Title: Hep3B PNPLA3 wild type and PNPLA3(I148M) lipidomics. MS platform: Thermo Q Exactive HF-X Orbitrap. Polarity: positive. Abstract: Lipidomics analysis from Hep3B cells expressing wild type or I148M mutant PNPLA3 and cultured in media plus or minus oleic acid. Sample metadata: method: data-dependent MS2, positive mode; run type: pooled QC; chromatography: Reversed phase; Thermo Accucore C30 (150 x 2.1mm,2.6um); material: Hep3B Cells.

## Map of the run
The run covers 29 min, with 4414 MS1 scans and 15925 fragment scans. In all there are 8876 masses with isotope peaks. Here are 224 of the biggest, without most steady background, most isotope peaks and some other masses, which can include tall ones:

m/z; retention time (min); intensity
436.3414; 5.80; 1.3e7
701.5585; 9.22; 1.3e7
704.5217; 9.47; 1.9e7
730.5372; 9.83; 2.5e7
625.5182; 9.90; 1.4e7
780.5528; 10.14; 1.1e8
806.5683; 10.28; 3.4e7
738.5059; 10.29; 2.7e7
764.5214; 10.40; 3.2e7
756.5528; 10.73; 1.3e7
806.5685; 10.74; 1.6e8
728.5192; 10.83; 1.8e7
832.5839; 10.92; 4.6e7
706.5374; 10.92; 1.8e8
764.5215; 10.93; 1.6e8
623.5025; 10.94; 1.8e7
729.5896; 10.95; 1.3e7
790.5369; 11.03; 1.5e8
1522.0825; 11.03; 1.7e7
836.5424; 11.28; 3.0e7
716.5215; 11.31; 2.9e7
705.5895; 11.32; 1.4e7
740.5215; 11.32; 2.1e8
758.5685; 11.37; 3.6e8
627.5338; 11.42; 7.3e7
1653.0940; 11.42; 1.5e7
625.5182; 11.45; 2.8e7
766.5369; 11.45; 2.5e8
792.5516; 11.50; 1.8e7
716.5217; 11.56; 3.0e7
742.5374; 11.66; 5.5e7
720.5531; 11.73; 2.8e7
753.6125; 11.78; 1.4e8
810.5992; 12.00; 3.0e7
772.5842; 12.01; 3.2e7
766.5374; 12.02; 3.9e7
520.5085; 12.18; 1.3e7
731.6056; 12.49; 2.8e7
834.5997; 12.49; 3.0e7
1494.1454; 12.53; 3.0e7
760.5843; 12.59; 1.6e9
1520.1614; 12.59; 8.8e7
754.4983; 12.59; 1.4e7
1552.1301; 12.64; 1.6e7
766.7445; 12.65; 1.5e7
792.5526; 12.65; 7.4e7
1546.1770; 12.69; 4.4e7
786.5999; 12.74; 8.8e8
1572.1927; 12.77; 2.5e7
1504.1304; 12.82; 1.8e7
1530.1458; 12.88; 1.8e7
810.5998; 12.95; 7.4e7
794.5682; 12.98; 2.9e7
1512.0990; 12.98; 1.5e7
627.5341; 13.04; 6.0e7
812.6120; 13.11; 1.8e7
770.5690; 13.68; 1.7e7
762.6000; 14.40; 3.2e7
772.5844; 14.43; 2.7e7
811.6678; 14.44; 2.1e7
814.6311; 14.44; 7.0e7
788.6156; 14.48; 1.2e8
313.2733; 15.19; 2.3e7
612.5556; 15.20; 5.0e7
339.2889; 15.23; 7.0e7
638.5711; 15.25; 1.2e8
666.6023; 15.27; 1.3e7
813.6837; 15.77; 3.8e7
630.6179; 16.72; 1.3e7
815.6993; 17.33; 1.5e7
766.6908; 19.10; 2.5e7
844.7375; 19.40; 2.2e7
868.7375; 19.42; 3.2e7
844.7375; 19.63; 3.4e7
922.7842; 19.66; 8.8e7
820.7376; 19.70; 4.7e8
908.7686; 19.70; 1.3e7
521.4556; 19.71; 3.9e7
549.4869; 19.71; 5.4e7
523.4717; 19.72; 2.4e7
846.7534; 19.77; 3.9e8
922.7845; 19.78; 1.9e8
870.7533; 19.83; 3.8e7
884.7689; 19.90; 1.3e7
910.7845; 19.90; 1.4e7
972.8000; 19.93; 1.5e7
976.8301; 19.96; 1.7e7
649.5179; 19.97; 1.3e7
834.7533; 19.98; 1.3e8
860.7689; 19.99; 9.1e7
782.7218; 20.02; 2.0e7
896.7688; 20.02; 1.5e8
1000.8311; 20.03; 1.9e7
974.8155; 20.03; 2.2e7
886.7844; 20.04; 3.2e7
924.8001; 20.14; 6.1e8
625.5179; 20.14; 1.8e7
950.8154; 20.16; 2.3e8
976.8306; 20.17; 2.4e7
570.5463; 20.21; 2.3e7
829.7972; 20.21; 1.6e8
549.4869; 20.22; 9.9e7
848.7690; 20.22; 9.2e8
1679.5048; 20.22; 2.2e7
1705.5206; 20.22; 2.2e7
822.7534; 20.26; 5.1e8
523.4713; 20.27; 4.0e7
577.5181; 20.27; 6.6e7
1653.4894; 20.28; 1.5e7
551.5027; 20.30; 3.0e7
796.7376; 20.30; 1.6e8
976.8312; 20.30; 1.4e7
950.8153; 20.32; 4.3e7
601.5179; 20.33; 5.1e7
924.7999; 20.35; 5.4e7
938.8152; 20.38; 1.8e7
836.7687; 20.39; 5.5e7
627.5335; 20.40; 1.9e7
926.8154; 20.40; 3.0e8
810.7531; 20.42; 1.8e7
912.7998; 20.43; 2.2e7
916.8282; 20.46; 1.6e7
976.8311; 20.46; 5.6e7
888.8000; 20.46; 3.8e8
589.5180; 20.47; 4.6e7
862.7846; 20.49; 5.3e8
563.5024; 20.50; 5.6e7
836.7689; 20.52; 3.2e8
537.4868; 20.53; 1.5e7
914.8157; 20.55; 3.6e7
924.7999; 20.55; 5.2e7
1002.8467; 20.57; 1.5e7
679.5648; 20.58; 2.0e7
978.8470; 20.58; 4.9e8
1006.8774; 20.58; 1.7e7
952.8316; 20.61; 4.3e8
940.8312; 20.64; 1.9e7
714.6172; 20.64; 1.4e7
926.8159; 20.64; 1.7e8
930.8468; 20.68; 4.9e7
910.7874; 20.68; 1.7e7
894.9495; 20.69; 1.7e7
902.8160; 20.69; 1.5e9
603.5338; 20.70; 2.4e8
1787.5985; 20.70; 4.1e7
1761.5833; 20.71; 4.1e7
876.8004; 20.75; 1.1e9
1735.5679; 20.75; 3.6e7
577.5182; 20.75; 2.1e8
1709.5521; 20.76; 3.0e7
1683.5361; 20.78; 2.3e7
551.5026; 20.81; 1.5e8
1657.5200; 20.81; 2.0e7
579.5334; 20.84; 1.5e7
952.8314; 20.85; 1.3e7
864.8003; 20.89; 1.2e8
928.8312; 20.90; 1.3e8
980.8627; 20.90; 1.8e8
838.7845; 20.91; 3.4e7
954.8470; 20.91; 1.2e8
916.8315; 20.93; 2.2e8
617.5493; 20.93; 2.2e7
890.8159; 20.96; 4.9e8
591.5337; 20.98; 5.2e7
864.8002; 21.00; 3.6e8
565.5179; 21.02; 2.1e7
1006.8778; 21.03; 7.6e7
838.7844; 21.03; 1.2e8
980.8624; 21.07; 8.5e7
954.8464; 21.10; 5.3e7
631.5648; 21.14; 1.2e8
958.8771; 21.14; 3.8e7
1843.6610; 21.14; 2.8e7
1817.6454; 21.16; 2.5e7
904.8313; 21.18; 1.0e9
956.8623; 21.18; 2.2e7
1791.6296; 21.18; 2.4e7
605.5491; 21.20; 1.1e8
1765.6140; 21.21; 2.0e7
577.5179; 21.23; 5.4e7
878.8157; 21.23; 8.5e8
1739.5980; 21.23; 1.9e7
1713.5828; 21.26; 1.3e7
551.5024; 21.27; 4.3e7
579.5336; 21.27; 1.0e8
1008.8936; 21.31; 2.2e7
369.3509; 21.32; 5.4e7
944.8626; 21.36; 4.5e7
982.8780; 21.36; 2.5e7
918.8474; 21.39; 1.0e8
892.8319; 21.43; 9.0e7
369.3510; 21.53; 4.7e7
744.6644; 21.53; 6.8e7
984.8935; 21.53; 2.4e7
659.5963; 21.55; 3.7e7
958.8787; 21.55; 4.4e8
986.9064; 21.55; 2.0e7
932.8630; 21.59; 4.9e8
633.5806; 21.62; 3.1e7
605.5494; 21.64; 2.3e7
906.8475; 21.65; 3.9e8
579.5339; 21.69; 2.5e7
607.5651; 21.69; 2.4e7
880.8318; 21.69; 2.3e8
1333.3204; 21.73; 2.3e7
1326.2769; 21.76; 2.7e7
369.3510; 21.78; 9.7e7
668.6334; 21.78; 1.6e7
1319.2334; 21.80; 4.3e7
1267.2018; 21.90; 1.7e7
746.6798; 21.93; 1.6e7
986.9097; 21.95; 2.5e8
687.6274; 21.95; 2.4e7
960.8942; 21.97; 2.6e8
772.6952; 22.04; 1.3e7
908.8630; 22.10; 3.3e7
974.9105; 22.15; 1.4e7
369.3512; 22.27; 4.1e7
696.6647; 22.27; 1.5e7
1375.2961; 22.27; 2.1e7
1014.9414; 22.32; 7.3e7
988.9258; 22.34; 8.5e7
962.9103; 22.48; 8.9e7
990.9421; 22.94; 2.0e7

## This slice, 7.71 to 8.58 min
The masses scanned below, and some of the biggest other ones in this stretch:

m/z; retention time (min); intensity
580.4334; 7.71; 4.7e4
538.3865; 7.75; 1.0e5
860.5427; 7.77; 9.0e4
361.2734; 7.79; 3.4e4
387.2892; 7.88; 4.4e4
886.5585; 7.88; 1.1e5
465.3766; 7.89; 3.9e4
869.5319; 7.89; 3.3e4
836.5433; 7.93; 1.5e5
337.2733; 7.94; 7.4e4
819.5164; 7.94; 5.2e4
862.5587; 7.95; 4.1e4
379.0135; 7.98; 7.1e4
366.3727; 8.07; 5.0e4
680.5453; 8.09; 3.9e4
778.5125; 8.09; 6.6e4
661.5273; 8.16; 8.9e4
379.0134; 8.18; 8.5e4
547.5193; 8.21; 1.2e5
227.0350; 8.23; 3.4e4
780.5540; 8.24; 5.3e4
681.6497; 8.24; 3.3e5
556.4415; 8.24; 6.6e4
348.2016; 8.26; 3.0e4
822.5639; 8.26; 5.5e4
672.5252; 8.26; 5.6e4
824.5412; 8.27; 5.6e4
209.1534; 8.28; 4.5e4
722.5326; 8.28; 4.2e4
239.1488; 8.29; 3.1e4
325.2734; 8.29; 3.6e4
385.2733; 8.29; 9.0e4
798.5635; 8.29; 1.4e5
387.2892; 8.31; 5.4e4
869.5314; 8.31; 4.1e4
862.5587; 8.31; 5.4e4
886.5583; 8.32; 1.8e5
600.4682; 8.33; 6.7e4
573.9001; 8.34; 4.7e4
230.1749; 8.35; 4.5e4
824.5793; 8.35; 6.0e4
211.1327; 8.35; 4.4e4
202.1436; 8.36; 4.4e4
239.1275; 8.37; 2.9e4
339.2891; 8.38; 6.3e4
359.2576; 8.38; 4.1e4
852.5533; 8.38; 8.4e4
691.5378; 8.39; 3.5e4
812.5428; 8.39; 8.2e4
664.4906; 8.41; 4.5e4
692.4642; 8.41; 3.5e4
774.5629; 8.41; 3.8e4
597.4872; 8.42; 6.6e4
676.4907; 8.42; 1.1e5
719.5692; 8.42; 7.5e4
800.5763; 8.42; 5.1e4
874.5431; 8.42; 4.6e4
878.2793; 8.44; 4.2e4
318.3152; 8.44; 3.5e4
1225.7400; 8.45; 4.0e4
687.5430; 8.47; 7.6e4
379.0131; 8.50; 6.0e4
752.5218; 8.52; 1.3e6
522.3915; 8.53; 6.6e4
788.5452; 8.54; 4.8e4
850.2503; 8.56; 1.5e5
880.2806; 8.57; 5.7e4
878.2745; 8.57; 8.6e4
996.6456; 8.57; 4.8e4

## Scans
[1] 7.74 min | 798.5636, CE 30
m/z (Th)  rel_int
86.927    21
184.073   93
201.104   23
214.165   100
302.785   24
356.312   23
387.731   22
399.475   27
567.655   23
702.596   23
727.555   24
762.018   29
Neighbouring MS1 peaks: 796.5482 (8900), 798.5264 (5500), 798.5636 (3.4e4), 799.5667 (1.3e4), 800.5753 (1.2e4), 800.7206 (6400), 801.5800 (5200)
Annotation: Best ion formula, uncertain: C44H81NO9P+. Much of the strong signal is not assigned to this ion.

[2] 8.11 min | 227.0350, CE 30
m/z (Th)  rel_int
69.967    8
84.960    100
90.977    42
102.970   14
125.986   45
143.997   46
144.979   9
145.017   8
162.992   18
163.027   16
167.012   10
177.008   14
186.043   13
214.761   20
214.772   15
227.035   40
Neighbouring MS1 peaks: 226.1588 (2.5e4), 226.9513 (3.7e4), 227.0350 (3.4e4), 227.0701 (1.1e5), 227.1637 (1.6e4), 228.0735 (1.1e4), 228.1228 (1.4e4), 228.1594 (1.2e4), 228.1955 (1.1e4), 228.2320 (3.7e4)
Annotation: Likely inorganic or metal-containing ion. The spectrum may be mixed.

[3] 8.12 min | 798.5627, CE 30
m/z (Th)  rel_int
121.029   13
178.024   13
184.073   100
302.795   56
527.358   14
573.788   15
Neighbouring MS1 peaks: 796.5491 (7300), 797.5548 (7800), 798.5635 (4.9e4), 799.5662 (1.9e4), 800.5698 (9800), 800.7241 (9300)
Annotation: Fragment formulas: 184.073 C5H15NO4P+, 121.029 C7H5O2+. Best ion formula, uncertain: C44H81NO9P+.

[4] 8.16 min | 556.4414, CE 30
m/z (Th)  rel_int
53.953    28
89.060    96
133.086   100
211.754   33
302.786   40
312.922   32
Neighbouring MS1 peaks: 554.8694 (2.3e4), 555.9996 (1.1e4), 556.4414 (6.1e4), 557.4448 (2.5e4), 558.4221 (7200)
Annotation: Fragment formulas: 133.086 C6H13O3+, 89.060 C4H9O2+. Ion C28H62NO9+, likely [M+NH4]+ of C28H58O9; structure open. Likely class: Organooxygen compounds.
Chance of each structure for C28H58O9 [M+NH4]+: Octaethylene glycol monododecyl ether, CCCCCCCCCCCCOCCOCCOCCOCCOCCOCCOCCOCCO: 0.46 | CCCCCCOCCOCCOCCOCCOCCOCCOCCOCCOCCCCCC: 0.10 | CCCCCCCOCCOCCOCCOCCOCCOCCOCCOCCOCCCCC: 0.08 | none of these: 0.36

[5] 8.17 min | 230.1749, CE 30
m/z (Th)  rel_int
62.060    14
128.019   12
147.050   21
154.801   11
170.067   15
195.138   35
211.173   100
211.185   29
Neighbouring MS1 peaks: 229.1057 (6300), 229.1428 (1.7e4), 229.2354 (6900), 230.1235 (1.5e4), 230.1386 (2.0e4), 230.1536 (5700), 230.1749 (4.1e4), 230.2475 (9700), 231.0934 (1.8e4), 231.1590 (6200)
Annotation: Assigned ions: 195.138 C12H19O2+, 62.060 C2H8NO+. Best ion formula, uncertain: C12H24NO3+. Much of the strong signal is not assigned to this ion. The spectrum may be mixed.

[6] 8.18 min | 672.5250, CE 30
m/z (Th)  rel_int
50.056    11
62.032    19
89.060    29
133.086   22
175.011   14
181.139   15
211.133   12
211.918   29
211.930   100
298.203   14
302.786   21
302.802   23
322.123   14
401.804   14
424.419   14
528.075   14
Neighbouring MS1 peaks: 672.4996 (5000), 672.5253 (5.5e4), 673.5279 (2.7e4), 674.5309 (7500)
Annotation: Unknown.

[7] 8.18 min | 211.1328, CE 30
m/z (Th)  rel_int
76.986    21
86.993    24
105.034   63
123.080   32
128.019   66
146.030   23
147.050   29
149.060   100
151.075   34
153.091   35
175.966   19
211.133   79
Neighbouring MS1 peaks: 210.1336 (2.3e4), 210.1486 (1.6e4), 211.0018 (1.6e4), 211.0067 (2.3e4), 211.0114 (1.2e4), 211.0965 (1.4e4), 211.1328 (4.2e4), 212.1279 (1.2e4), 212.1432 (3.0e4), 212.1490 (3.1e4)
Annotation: Assigned product ions: 153.091 C9H13O2+, 151.075 C9H11O2+, 149.060 C9H9O2+, 123.080 C8H11O+, 105.034 C7H5O+. Ion C12H19O3+, likely [M+H]+ of C12H18O3; structure open. The spectrum may be mixed.

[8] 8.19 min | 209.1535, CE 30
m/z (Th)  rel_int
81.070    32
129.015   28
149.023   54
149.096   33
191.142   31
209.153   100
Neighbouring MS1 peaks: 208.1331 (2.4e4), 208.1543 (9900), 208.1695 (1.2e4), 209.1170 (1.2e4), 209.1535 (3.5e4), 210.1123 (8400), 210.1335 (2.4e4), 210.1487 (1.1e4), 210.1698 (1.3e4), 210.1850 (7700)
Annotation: Assigned product ions: 149.096 C10H13O+, 81.070 C6H9+. Best ion formula, uncertain: C13H21O2+.

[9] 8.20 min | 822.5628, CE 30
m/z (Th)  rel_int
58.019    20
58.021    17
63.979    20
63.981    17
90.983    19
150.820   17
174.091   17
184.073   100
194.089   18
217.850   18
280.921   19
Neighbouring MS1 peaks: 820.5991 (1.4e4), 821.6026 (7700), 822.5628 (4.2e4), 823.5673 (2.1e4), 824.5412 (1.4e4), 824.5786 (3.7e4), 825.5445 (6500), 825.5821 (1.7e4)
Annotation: Assigned ions: 184.073 C5H15NO4P+, 174.091 C11H12NO+. Best ion formula, uncertain: C46H81NO9P+. Much of the strong signal is not assigned to this ion.

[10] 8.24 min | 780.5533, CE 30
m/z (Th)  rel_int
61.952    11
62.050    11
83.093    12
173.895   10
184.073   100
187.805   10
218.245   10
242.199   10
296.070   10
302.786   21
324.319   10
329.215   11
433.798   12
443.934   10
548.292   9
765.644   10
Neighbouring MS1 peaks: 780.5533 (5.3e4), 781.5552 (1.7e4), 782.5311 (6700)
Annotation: Fragments are those of a phosphatidylcholine. Mass fits PC 36:5, C44H78NO8P, as [M+H]+. Sum composition; the individual chains are not resolved.

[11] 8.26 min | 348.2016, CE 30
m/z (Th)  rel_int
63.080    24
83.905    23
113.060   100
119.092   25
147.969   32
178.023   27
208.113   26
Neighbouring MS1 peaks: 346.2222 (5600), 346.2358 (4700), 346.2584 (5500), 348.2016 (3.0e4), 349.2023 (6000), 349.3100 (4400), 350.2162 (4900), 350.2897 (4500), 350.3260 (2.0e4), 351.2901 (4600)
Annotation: [M+NH4]+ of C16H26O7; best candidate, uncertain: Tetraethylene glycol dimethacrylate, C=C(C)C(=O)OCCOCCOCCOCCOC(=O)C(=C)C.

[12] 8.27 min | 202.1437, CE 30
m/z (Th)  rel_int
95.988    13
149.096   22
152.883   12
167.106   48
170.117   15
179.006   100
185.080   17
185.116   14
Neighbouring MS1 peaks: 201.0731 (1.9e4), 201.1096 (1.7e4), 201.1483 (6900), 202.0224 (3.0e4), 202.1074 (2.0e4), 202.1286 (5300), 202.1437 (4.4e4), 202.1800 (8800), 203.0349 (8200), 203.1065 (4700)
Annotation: Peaks explained: 170.117 C9H16NO2+, 167.106 C10H15O2+, 149.096 C10H13O+. Ion C10H20NO3+, likely [M+NH4]+ of C10H16O3; structure open. The spectrum may be mixed.

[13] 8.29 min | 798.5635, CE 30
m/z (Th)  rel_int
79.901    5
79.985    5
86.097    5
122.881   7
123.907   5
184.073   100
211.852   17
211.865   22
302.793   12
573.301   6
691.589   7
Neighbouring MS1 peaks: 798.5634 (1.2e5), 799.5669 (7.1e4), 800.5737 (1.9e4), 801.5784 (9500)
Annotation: Fragment formulas: 691.589 C43H79O6+, 184.073 C5H15NO4P+, 86.097 C5H12N+. Ion C44H81NO9P+, likely [M+H]+ of C44H80NO9P; structure open.

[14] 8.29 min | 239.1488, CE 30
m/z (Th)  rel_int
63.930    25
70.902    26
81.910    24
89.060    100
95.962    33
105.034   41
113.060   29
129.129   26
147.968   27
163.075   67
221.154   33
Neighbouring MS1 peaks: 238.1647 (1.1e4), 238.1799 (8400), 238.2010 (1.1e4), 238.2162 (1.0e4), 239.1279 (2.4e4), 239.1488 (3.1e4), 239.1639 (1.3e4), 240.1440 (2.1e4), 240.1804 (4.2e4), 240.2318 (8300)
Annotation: Best ion formula, uncertain: C10H23O6+. The call may need more than this one scan. Much of the strong signal is not assigned to this ion. The spectrum may be mixed.

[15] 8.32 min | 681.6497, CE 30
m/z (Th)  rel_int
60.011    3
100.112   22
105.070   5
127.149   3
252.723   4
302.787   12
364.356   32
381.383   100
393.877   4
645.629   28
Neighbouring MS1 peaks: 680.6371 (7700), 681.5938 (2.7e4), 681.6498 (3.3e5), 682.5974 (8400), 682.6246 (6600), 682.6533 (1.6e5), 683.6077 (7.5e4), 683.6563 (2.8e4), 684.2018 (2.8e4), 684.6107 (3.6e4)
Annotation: Assigned product ions: 645.629 C42H81N2O2+, 105.070 C8H9+, 100.112 C6H14N+. Composition C42H85N2O4+; not identified further.

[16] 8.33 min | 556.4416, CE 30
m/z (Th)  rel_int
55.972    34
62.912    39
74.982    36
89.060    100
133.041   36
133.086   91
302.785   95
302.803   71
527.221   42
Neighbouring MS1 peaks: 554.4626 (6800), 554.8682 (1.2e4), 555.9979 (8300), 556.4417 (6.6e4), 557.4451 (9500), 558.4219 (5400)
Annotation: Assigned ions: 133.086 C6H13O3+, 89.060 C4H9O2+. Ion C28H62NO9+, likely [M+NH4]+ of C28H58O9; structure open. Much of the strong signal is not assigned to this ion.

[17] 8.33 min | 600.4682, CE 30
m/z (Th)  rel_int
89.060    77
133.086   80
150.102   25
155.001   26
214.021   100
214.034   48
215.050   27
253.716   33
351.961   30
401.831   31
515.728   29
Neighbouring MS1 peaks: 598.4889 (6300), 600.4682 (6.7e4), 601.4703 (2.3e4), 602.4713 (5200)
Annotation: Peaks explained: 133.086 C6H13O3+, 89.060 C4H9O2+. Best ion formula, uncertain: C30H66NO10+.

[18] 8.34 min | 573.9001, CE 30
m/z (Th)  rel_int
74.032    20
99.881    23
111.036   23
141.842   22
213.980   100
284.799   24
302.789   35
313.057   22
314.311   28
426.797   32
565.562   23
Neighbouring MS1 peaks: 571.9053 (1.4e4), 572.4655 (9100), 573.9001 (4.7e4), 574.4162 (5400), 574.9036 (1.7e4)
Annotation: Likely inorganic or metal-containing ion.

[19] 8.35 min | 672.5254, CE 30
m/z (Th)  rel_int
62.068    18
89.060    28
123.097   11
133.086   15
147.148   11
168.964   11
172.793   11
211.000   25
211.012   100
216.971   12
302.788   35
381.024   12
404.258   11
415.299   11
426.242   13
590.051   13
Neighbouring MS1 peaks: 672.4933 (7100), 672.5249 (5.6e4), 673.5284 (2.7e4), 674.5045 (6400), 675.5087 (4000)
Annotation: Unassigned.

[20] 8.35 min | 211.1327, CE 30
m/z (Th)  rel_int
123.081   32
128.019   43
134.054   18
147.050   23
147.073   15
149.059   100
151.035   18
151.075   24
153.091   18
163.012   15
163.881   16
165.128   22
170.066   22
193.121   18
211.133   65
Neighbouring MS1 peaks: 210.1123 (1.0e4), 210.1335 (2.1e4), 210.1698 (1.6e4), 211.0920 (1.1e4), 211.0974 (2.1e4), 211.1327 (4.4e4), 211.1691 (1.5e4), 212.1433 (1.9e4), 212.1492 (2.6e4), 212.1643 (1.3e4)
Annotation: Assigned ions: 151.075 C9H11O2+, 149.059 C9H9O2+, 123.081 C8H11O+. Best ion formula, uncertain: C12H19O3+. The spectrum may be mixed.

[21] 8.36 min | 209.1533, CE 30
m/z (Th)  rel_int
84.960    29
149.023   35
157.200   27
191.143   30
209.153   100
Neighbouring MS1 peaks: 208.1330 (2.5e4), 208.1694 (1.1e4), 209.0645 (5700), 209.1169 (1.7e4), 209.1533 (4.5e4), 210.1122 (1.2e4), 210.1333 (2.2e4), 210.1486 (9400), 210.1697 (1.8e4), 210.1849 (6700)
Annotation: Best ion formula, uncertain: C13H21O2+. This scan alone may not settle the call.

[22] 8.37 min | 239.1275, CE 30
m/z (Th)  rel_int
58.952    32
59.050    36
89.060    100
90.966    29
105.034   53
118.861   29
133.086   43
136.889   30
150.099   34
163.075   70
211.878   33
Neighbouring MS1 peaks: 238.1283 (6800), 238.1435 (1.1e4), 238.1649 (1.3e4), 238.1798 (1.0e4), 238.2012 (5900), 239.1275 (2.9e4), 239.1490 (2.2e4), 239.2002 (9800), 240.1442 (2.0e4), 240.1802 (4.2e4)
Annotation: Peaks explained: 163.075 C10H11O2+, 133.086 C6H13O3+, 105.034 C7H5O+, 89.060 C4H9O2+, 59.050 C3H7O+. Best ion formula, uncertain: C13H19O4+. The spectrum may be mixed.

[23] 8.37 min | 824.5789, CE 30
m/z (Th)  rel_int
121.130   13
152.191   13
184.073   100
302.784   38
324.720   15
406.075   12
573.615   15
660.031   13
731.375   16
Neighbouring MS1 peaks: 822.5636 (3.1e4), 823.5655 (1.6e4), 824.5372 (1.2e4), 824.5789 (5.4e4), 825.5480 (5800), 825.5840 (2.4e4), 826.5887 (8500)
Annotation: A weak lead: PC 38:5;O, C46H82NO9P, [M+H]+.

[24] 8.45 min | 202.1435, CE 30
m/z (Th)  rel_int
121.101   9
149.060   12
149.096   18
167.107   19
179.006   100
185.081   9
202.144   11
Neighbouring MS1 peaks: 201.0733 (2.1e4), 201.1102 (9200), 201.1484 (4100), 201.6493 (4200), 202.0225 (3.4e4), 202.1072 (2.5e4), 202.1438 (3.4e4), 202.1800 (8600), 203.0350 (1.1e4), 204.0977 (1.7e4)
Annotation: Composition C10H20NO3+; not identified further. This scan alone may not settle the call. Much of the strong signal is not assigned to this ion. The spectrum may be mixed.

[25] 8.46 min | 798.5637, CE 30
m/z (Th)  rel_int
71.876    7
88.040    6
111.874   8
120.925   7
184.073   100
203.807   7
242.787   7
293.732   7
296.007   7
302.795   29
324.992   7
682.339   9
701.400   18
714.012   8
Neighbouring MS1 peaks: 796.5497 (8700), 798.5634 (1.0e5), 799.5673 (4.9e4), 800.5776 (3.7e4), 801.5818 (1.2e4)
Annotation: Assigned product ions: 184.073 C5H15NO4P+, 88.040 C3H6NO2+. Ion C44H81NO9P+, likely [M+H]+ of C44H80NO9P; structure open.

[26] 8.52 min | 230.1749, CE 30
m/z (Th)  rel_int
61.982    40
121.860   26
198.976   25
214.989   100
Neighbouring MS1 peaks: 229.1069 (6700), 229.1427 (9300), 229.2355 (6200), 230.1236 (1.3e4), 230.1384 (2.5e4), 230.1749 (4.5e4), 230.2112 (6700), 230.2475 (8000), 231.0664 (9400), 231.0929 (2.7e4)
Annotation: Best ion formula, uncertain: C12H24NO3+. This scan alone may not settle the call. Much of the strong signal is not assigned to this ion. The spectrum may be mixed.

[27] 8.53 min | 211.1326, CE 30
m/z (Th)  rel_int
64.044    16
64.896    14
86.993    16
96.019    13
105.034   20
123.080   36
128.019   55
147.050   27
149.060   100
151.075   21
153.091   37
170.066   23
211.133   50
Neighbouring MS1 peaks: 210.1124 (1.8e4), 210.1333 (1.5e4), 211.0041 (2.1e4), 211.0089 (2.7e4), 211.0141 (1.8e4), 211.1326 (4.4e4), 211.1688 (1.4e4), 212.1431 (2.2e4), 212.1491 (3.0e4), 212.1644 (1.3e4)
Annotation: Best ion formula, uncertain: C12H19O3+. The spectrum may be mixed.

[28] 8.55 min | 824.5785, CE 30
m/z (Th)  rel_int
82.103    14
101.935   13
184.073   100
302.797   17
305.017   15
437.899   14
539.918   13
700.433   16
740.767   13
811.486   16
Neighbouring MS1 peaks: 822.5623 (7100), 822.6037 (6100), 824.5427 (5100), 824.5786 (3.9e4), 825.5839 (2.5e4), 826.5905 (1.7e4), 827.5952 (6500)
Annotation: A weak lead: PC 38:5;O, C46H82NO9P, [M+H]+.

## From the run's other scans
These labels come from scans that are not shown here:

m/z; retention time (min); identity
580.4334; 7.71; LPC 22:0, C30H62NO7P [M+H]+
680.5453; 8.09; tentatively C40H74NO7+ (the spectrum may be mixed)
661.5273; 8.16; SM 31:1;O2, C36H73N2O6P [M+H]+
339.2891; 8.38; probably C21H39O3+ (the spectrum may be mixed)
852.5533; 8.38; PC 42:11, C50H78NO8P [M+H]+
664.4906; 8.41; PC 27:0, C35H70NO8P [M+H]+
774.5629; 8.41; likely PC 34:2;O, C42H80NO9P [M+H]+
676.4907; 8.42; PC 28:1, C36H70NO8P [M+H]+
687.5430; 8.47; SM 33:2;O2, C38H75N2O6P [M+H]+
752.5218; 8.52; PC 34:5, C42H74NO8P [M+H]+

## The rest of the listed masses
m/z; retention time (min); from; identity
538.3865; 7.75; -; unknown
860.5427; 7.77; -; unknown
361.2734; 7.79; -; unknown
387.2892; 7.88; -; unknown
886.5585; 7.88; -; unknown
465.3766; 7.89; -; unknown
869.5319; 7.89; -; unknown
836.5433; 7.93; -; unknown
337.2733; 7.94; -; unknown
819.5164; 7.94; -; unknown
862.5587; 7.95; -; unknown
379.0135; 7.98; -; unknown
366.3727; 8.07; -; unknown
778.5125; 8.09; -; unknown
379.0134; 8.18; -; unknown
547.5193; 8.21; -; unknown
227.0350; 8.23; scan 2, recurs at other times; probably an inorganic or metal-containing ion (perhaps background, or a peak's tail)
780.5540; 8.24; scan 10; PC 36:5, C44H78NO8P [M+H]+
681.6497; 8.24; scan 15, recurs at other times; probably C42H85N2O4+ (perhaps background, or a peak's tail)
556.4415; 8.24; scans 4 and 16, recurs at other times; probably C28H58O9 [M+NH4]+ (perhaps background, or a peak's tail)
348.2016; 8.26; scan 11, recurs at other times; tentatively Tetraethylene glycol dimethacrylate, C16H26O7 [M+NH4]+, usually a lab contaminant (perhaps background, or a peak's tail)
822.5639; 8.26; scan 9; tentatively C46H81NO9P+ (the spectrum may be mixed)
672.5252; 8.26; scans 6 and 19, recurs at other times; unknown (perhaps background, or a peak's tail)
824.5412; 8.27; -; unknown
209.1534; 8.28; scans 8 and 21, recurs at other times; tentatively C13H21O2+ (perhaps background, or a peak's tail)
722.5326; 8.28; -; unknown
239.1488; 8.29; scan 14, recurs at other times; tentatively C10H23O6+ (the spectrum may be mixed) (perhaps background, or a peak's tail)
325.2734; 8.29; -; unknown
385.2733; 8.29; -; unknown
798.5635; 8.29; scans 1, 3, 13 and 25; probably C44H80NO9P [M+H]+
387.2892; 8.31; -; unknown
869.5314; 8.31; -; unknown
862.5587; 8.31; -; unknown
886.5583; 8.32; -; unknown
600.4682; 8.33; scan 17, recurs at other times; tentatively C30H66NO10+ (perhaps background, or a peak's tail)
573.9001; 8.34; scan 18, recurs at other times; probably an inorganic or metal-containing ion (perhaps background, or a peak's tail)
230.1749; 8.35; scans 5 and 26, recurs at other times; tentatively C12H24NO3+ (the spectrum may be mixed) (perhaps background, or a peak's tail)
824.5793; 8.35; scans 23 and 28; tentatively PC 38:5;O, C46H82NO9P [M+H]+
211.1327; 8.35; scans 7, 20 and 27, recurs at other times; probably C12H18O3 [M+H]+ (the spectrum may be mixed) (perhaps background, or a peak's tail)
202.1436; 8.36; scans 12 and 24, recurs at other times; probably C10H16O3 [M+NH4]+ (the spectrum may be mixed) (perhaps background, or a peak's tail)
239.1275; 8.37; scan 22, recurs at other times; tentatively C13H19O4+ (the spectrum may be mixed) (perhaps background, or a peak's tail)
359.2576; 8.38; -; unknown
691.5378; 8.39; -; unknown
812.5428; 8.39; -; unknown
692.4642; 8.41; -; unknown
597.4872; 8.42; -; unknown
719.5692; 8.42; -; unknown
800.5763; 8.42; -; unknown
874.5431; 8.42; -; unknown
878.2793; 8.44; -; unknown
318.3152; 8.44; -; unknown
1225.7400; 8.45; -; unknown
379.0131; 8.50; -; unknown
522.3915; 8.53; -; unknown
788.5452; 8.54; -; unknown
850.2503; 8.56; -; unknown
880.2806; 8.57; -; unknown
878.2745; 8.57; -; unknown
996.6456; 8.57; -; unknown